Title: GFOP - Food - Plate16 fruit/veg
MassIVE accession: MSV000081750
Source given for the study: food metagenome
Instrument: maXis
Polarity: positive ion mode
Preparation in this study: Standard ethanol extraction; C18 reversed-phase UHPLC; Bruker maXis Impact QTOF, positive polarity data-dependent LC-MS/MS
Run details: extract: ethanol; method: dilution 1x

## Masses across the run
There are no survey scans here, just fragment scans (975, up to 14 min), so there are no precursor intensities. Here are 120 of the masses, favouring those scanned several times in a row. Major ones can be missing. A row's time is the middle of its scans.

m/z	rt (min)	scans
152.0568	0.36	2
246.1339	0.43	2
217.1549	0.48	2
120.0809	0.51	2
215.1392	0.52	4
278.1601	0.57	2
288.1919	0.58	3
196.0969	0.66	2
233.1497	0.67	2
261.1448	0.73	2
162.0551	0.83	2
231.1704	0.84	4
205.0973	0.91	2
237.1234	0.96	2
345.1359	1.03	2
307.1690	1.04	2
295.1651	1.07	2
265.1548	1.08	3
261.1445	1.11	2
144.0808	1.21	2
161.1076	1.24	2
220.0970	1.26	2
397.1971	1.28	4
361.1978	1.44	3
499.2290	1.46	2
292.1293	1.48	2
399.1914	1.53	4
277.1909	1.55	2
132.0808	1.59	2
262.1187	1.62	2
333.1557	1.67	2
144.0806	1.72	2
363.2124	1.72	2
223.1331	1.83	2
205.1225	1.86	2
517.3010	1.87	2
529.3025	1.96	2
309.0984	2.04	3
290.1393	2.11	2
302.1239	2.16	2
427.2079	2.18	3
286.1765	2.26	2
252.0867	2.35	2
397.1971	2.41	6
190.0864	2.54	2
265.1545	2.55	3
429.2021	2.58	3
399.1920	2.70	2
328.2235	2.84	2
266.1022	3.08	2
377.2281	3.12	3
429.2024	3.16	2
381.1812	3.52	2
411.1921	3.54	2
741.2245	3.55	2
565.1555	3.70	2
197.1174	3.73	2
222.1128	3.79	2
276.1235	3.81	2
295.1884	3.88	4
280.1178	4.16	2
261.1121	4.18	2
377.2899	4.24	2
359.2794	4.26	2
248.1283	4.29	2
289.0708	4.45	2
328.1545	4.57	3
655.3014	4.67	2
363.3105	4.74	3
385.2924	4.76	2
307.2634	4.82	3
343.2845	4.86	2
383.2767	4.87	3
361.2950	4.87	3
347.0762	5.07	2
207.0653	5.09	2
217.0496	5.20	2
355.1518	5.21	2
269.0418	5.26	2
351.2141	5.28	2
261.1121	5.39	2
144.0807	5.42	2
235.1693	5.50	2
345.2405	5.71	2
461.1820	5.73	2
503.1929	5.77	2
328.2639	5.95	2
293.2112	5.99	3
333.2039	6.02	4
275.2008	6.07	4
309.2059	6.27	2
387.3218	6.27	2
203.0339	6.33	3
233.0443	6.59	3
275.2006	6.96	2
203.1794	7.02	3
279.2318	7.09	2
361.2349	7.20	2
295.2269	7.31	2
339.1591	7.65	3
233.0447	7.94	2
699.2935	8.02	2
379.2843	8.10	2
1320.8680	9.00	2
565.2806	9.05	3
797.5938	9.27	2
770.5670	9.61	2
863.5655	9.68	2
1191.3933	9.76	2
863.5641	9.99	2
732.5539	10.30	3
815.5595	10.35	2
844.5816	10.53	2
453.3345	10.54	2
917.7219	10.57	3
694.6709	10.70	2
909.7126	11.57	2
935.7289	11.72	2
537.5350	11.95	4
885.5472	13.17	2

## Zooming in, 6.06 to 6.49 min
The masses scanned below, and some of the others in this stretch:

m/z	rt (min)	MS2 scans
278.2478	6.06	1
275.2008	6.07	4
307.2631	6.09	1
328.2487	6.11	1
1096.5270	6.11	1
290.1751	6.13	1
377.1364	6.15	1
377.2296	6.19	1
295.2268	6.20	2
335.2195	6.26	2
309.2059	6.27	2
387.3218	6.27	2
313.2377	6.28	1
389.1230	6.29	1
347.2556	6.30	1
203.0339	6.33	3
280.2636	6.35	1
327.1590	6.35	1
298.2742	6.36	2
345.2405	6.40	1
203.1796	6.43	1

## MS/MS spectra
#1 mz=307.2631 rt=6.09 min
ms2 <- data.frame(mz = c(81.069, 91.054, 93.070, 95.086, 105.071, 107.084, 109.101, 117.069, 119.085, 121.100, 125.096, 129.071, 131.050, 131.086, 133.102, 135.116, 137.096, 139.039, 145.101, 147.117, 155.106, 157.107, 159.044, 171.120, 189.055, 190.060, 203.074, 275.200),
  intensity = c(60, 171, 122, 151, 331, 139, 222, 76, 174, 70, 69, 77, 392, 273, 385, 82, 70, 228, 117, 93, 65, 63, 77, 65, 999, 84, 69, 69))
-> The ion is C20H35O2+.
Fragment ions:
  81.069: C6H9+
  91.054: C7H7+
  93.070: C7H9+
  95.086: C7H11+
  105.071: C8H9+
  109.101: C8H13+
  117.069: C9H9+
  119.085: C9H11+
  121.100: C9H13+
  125.096: C8H13O+
  129.071: C10H9+
  131.086: C10H11+
  133.102: C10H13+
  135.116: C10H15+
  137.096: C9H13O+
  145.101: C11H13+
  147.117: C11H15+
  155.106: C9H15O2+

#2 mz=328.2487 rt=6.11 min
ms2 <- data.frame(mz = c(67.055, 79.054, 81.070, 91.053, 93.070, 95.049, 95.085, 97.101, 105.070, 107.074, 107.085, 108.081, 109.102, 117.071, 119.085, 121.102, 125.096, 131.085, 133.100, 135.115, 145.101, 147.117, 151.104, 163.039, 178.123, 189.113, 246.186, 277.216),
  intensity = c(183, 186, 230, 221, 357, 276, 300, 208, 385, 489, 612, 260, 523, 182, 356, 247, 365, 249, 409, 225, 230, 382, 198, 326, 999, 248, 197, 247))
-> Best ion formula, uncertain: C18H34NO4+.
Fragment ions:
  79.054: C6H7+
  81.070: C6H9+
  93.070: C7H9+
  95.049: C6H7O+
  95.085: C7H11+
  97.101: C7H13+
  105.070: C8H9+
  107.085: C8H11+
  108.081: C7H10N+
  109.102: C8H13+
  117.071: C9H9+
  119.085: C9H11+
  121.102: C9H13+
  125.096: C8H13O+
  131.085: C10H11+
  133.100: C10H13+
  145.101: C11H13+
  147.117: C11H15+
  178.123: C11H16NO+
  189.113: C9H17O4+
  246.186: C16H24NO+

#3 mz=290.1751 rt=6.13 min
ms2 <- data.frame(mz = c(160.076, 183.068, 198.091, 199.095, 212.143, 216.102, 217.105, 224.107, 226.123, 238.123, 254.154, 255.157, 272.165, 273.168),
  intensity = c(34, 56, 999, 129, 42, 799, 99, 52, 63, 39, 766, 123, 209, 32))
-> The ion is C17H24NO3+.
Fragment ions:
  212.143: C15H18N+ loss of C2H6O3
  216.102: C13H14NO2+ loss of C4H10O
  224.107: C15H14NO+
  226.123: C15H16NO+
  254.154: C17H20NO+ loss of 2 H2O
  272.165: C17H22NO2+ loss of H2O

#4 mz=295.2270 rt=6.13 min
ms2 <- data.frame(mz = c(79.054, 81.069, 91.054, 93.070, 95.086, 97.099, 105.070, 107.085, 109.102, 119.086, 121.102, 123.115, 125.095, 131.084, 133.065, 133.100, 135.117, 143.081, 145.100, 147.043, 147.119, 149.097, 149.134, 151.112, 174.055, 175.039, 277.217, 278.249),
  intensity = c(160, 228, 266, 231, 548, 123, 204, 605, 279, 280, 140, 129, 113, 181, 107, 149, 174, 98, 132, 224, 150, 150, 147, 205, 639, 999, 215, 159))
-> The ion is C18H31O3+.
Fragment ions:
  79.054: C6H7+
  81.069: C6H9+
  91.054: C7H7+
  93.070: C7H9+
  95.086: C7H11+
  105.070: C8H9+
  107.085: C8H11+
  119.086: C9H11+
  133.065: C9H9O+
  135.117: C10H15+
  145.100: C11H13+
  149.097: C10H13O+
  151.112: C10H15O+
  277.217: C18H29O2+ loss of H2O

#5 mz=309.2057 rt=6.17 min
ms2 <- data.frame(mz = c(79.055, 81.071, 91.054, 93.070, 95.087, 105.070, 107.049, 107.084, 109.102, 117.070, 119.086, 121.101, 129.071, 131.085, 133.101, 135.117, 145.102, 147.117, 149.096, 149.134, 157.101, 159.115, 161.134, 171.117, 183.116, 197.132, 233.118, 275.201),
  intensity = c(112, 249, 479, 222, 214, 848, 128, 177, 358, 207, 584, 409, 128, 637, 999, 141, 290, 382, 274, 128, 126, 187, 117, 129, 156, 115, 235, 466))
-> The ion is C18H29O4+.
Fragment ions:
  79.055: C6H7+
  81.071: C6H9+
  91.054: C7H7+
  93.070: C7H9+
  95.087: C7H11+
  105.070: C8H9+
  107.049: C7H7O+
  109.102: C8H13+
  117.070: C9H9+
  119.086: C9H11+
  121.101: C9H13+
  129.071: C10H9+
  131.085: C10H11+
  133.101: C10H13+
  135.117: C10H15+
  145.102: C11H13+
  147.117: C11H15+
  149.096: C10H13O+
  157.101: C12H13+
  197.132: C15H17+

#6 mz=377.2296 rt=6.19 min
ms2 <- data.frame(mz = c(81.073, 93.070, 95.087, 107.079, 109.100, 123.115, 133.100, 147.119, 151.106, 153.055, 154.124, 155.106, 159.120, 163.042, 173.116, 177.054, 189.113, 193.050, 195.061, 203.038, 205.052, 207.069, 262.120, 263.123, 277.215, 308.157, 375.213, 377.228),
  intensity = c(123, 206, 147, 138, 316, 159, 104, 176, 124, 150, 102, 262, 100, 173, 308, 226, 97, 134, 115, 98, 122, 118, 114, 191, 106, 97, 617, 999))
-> Low-mass fragments fit 155.106 C9H15O2+, 93.070 C7H9+.

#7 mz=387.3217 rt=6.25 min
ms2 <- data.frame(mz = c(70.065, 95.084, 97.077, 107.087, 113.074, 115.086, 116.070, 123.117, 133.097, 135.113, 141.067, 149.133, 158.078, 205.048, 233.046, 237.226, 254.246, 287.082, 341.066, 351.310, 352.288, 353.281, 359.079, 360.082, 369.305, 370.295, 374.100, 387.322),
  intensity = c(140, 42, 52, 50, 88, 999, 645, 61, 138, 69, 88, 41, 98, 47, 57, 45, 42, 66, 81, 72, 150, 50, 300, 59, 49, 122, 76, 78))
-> Tentatively 3-hydroxyhexadecanoyl ornithine, CCCCCCCCCCCCCC(O)CC(=O)NC(CCCN)C(=O)O or a related isomer (C21H42N2O4, [M+H]+).
Fragment ions:
  70.065: C4H8N+
  97.077: C5H9N2+
  115.086: C5H11N2O+
  116.070: C5H10NO2+
  123.117: C9H15+
  133.097: C5H13N2O2+
  135.113: C5H15N2O2+
  141.067: C6H9N2O2+
  149.133: C11H17+
  353.281: C20H37N2O3+
  370.295: C21H40NO4+ loss of NH3
  387.322: precursor
Candidates for C21H42N2O4 [M+H]+, with the chance of each:
  3-hydroxyhexadecanoyl ornithine, CCCCCCCCCCCCCC(O)CC(=O)NC(CCCN)C(=O)O (27%)
  something else (73%)

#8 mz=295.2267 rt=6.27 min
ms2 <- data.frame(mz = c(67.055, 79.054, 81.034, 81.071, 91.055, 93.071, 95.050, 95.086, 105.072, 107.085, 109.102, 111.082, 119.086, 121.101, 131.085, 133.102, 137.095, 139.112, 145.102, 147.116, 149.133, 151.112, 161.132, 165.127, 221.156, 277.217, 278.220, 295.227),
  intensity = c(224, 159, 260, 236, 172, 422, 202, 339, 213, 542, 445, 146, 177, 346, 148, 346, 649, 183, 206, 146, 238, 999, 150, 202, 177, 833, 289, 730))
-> C18H31O3+; most likely C18H30O3 as [M+H]+. No structure assigned.
Fragment ions:
  67.055: C5H7+
  79.054: C6H7+
  81.034: C5H5O+
  81.071: C6H9+
  91.055: C7H7+
  93.071: C7H9+
  95.050: C6H7O+
  95.086: C7H11+
  107.085: C8H11+
  109.102: C8H13+
  119.086: C9H11+
  121.101: C9H13+
  131.085: C10H11+
  133.102: C10H13+
  139.112: C9H15O+
  145.102: C11H13+
  149.133: C11H17+
  151.112: C10H15O+
  161.132: C12H17+
  165.127: C11H17O+
  277.217: C18H29O2+ loss of H2O
  295.227: precursor

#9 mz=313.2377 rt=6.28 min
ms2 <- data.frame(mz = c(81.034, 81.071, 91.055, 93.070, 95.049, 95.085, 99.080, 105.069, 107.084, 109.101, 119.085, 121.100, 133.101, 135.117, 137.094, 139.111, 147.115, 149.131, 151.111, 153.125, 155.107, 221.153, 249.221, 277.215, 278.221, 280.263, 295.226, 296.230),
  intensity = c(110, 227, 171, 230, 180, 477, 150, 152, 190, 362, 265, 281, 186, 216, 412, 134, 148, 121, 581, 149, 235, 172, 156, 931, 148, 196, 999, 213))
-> C18H33O4+; most likely C18H32O4 as [M+H]+. No structure assigned.
Fragment ions:
  81.034: C5H5O+
  81.071: C6H9+
  91.055: C7H7+
  93.070: C7H9+
  95.049: C6H7O+
  95.085: C7H11+
  99.080: C6H11O+
  105.069: C8H9+
  109.101: C8H13+
  121.100: C9H13+
  133.101: C10H13+
  135.117: C10H15+
  151.111: C10H15O+
  155.107: C9H15O2+
  249.221: C17H29O+ loss of CH2O2 + H2O
  295.226: C18H31O3+ loss of H2O

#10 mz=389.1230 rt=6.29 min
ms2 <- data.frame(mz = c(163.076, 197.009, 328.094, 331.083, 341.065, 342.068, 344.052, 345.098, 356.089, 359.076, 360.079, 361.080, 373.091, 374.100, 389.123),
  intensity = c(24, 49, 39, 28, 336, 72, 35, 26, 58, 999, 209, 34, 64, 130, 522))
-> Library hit: 5-Demethylnobiletin; C20H20O8; [M+H]+; c1(-c2ccc(OC)c(OC)c2)cc(=O)c2c(O)c(OC)c(OC)c(OC)c2o1. A positional isomer or stereoisomer could give the same spectrum.
Fragment ions:
  163.076: C10H11O2+
  197.009: C8H5O6+
  341.065: C18H13O7+
  345.098: C18H17O7+ loss of C2H4O
  359.076: C18H15O8+ loss of C2H6
  373.091: C19H17O8+ loss of CH4
  374.100: C19H18O8+•
  389.123: precursor

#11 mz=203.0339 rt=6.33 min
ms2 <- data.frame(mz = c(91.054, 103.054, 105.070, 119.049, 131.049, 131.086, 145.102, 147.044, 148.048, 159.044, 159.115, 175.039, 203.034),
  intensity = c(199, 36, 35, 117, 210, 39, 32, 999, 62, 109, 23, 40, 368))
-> The ion is C11H7O4+. Class: Coumarins and derivatives.
Fragment ions:
  119.049: C8H7O+ loss of C3O3
  131.049: C9H7O+ loss of C2O3
  147.044: C9H7O2+ loss of C2O2
  159.044: C10H7O2+ loss of CO2
  175.039: C10H7O3+ loss of CO
  203.034: precursor

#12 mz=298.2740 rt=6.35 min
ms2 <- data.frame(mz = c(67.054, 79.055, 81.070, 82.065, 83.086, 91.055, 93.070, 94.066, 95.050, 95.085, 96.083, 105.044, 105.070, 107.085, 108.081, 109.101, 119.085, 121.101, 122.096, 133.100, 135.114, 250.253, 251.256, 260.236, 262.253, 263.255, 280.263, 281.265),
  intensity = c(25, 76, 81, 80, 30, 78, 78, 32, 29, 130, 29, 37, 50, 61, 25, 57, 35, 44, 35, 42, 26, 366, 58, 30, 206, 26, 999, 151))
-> Tentatively the lipid SPB 18:2;O2 (C18H35NO2, [M+H]+).
Fragment ions:
  79.055: C6H7+
  81.070: C6H9+
  82.065: C5H8N+
  91.055: C7H7+
  93.070: C7H9+
  95.085: C7H11+
  105.070: C8H9+
  107.085: C8H11+
  109.101: C8H13+
  121.101: C9H13+
  133.100: C10H13+
  250.253: C17H32N+ loss of CH4O2
  262.253: C18H32N+ loss of 2 H2O
  280.263: C18H34NO+ loss of H2O

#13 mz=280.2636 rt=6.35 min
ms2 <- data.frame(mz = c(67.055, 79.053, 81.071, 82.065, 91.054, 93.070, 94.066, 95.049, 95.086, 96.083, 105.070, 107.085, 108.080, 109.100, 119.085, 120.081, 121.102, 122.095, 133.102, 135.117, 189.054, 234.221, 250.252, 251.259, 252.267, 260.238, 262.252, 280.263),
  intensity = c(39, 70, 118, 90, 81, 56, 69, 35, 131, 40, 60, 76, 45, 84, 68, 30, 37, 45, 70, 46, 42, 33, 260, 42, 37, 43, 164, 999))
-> Comes out with scan 12, and together they fit one molecule, C18H35NO2, as [M+H]+ there and [M+H-H2O]+ here. Tentatively the lipid SPB 18:2;O2 (C18H35NO2, [M+H-H2O]+).
Fragment ions:
  67.055: C5H7+
  81.071: C6H9+
  82.065: C5H8N+
  91.054: C7H7+
  93.070: C7H9+
  94.066: C6H8N+
  95.049: C6H7O+
  95.086: C7H11+
  105.070: C8H9+
  107.085: C8H11+
  108.080: C7H10N+
  109.100: C8H13+
  119.085: C9H11+
  120.081: C8H10N+
  133.102: C10H13+
  135.117: C10H15+
  234.221: C16H28N+ loss of C2H6O
  250.252: C17H32N+ loss of CH2O
  262.252: C18H32N+ loss of H2O
  280.263: precursor

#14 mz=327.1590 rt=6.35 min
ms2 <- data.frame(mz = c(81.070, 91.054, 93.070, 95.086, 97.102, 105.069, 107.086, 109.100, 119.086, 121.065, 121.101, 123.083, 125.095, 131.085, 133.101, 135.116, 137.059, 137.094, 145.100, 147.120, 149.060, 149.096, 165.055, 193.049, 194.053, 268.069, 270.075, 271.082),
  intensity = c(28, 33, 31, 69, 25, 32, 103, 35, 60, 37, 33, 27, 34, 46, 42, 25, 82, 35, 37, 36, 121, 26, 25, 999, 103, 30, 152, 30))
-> The ion is C20H23O4+.
Fragment ions:
  95.086: C7H11+
  107.086: C8H11+
  119.086: C9H11+
  131.085: C10H11+
  133.101: C10H13+
  137.059: C8H9O2+
  149.060: C9H9O2+
  193.049: C10H9O4+

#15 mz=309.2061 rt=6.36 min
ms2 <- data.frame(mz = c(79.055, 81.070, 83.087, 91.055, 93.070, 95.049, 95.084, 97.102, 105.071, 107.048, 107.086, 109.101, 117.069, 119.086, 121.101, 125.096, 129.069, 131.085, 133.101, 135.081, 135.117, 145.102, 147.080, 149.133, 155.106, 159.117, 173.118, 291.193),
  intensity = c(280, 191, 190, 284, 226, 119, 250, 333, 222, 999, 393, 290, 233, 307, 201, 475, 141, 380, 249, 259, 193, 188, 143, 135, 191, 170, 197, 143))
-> The ion is C18H29O4+.
Fragment ions:
  79.055: C6H7+
  81.070: C6H9+
  91.055: C7H7+
  93.070: C7H9+
  95.049: C6H7O+
  97.102: C7H13+
  107.048: C7H7O+
  107.086: C8H11+
  109.101: C8H13+
  117.069: C9H9+
  119.086: C9H11+
  121.101: C9H13+
  125.096: C8H13O+
  131.085: C10H11+
  133.101: C10H13+
  135.081: C9H11O+
  135.117: C10H15+
  145.102: C11H13+
  147.080: C10H11O+
  149.133: C11H17+
  159.117: C12H15+
  173.118: C9H17O3+

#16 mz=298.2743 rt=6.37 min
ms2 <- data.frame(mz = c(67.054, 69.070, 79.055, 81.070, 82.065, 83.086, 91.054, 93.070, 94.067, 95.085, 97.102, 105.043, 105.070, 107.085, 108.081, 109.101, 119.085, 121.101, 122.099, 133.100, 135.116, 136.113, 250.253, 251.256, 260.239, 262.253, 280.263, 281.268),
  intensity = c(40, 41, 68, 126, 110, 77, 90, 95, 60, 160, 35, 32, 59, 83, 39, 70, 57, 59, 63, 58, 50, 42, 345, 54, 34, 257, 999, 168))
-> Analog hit: SPB 17:1;O2 | [M+H]+ | delta +12.0000 | +C. Ion C18H36NO2+, neutral C18H35NO2. Treat the relationship as a lead only.
Fragment ions:
  67.054: C5H7+
  69.070: C5H9+
  79.055: C6H7+
  81.070: C6H9+
  82.065: C5H8N+
  83.086: C6H11+
  91.054: C7H7+
  93.070: C7H9+
  95.085: C7H11+
  97.102: C7H13+
  105.070: C8H9+
  107.085: C8H11+
  108.081: C7H10N+
  109.101: C8H13+
  119.085: C9H11+
  121.101: C9H13+
  135.116: C10H15+
  250.253: C17H32N+ loss of CH4O2
  262.253: C18H32N+ loss of 2 H2O
  280.263: C18H34NO+ loss of H2O

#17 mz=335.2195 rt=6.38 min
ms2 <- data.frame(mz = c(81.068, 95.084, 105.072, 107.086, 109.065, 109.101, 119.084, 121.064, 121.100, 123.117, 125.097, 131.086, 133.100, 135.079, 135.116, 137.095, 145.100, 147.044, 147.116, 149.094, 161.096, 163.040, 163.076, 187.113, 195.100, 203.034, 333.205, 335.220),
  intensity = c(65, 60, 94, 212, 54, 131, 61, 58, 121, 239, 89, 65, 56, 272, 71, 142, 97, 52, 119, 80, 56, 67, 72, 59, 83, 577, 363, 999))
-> Comes out with scan 9, and together they fit one molecule, C18H32O4, as [M+H]+ there and [M+Na]+ here. So this ion is probably C18H32NaO4+.

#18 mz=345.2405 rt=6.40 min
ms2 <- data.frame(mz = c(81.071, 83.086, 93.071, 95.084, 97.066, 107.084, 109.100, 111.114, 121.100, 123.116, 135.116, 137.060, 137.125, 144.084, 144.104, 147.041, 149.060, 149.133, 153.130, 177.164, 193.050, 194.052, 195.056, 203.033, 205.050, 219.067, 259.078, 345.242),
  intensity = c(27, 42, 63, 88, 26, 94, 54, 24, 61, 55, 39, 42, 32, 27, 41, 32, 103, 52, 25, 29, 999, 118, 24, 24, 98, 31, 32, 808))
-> Low-mass fragments fit 149.133 C11H17+, 123.116 C9H15+.

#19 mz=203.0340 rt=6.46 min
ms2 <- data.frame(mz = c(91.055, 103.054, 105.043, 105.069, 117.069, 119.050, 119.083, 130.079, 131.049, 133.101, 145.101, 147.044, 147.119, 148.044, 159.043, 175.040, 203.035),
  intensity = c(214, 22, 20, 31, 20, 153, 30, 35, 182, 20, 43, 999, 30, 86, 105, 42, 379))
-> Best ion formula, uncertain: C11H7O4+. The call may need more than this one scan.
Fragment ions:
  119.050: C8H7O+ loss of C3O3
  131.049: C9H7O+ loss of C2O3
  147.044: C9H7O2+ loss of C2O2
  159.043: C10H7O2+ loss of CO2
  203.035: precursor
Candidates for C11H6O4 [M+H]+, with the chance of each:
  Xanthotoxol, O=c1ccc2cc3ccoc3c(O)c2o1 (23%)
  Bergaptol, O=c1ccc2c(O)c3ccoc3cc2o1 (6%)
  something else (71%)

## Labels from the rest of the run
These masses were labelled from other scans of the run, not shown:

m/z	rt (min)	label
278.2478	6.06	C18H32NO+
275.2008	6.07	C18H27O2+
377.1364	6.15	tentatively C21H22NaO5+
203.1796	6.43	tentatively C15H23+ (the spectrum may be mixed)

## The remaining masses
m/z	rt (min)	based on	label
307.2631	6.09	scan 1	C20H35O2+
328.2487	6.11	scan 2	tentatively C18H34NO4+
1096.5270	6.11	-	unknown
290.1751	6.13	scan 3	C17H24NO3+
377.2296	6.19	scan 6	unknown
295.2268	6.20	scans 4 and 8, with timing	probably [M+H-H2O]+ of the molecule that gives 313.2377 (C18H32O4)
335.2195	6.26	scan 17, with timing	probably [M+Na]+ of the molecule that gives 313.2377 (C18H32O4)
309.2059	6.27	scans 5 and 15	C18H29O4+
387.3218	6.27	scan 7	tentatively 3-hydroxyhexadecanoyl ornithine or an isomer, C21H42N2O4 [M+H]+
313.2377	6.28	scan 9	probably C18H32O4 [M+H]+
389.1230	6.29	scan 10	putatively 5-Demethylnobiletin, C20H20O8 [M+H]+
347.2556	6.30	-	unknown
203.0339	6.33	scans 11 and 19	C11H7O4+
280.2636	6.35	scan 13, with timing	probably [M+H-H2O]+ of the molecule that gives 298.2742 (tentatively SPB 18:2;O2)
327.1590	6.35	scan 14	C20H23O4+
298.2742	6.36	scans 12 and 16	tentatively SPB 18:2;O2, C18H35NO2 [M+H]+
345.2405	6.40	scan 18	unknown

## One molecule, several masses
- At 6.28 min, 3 masses probably come from one molecule, C18H32O4: 313.2377 [M+H]+, 335.2195 [M+Na]+ and 295.2268 [M+H-H2O]+.
- At 6.36 min, 2 masses probably come from one molecule, tentatively SPB 18:2;O2 (C18H35NO2): 298.2742 [M+H]+ and 280.2636 [M+H-H2O]+.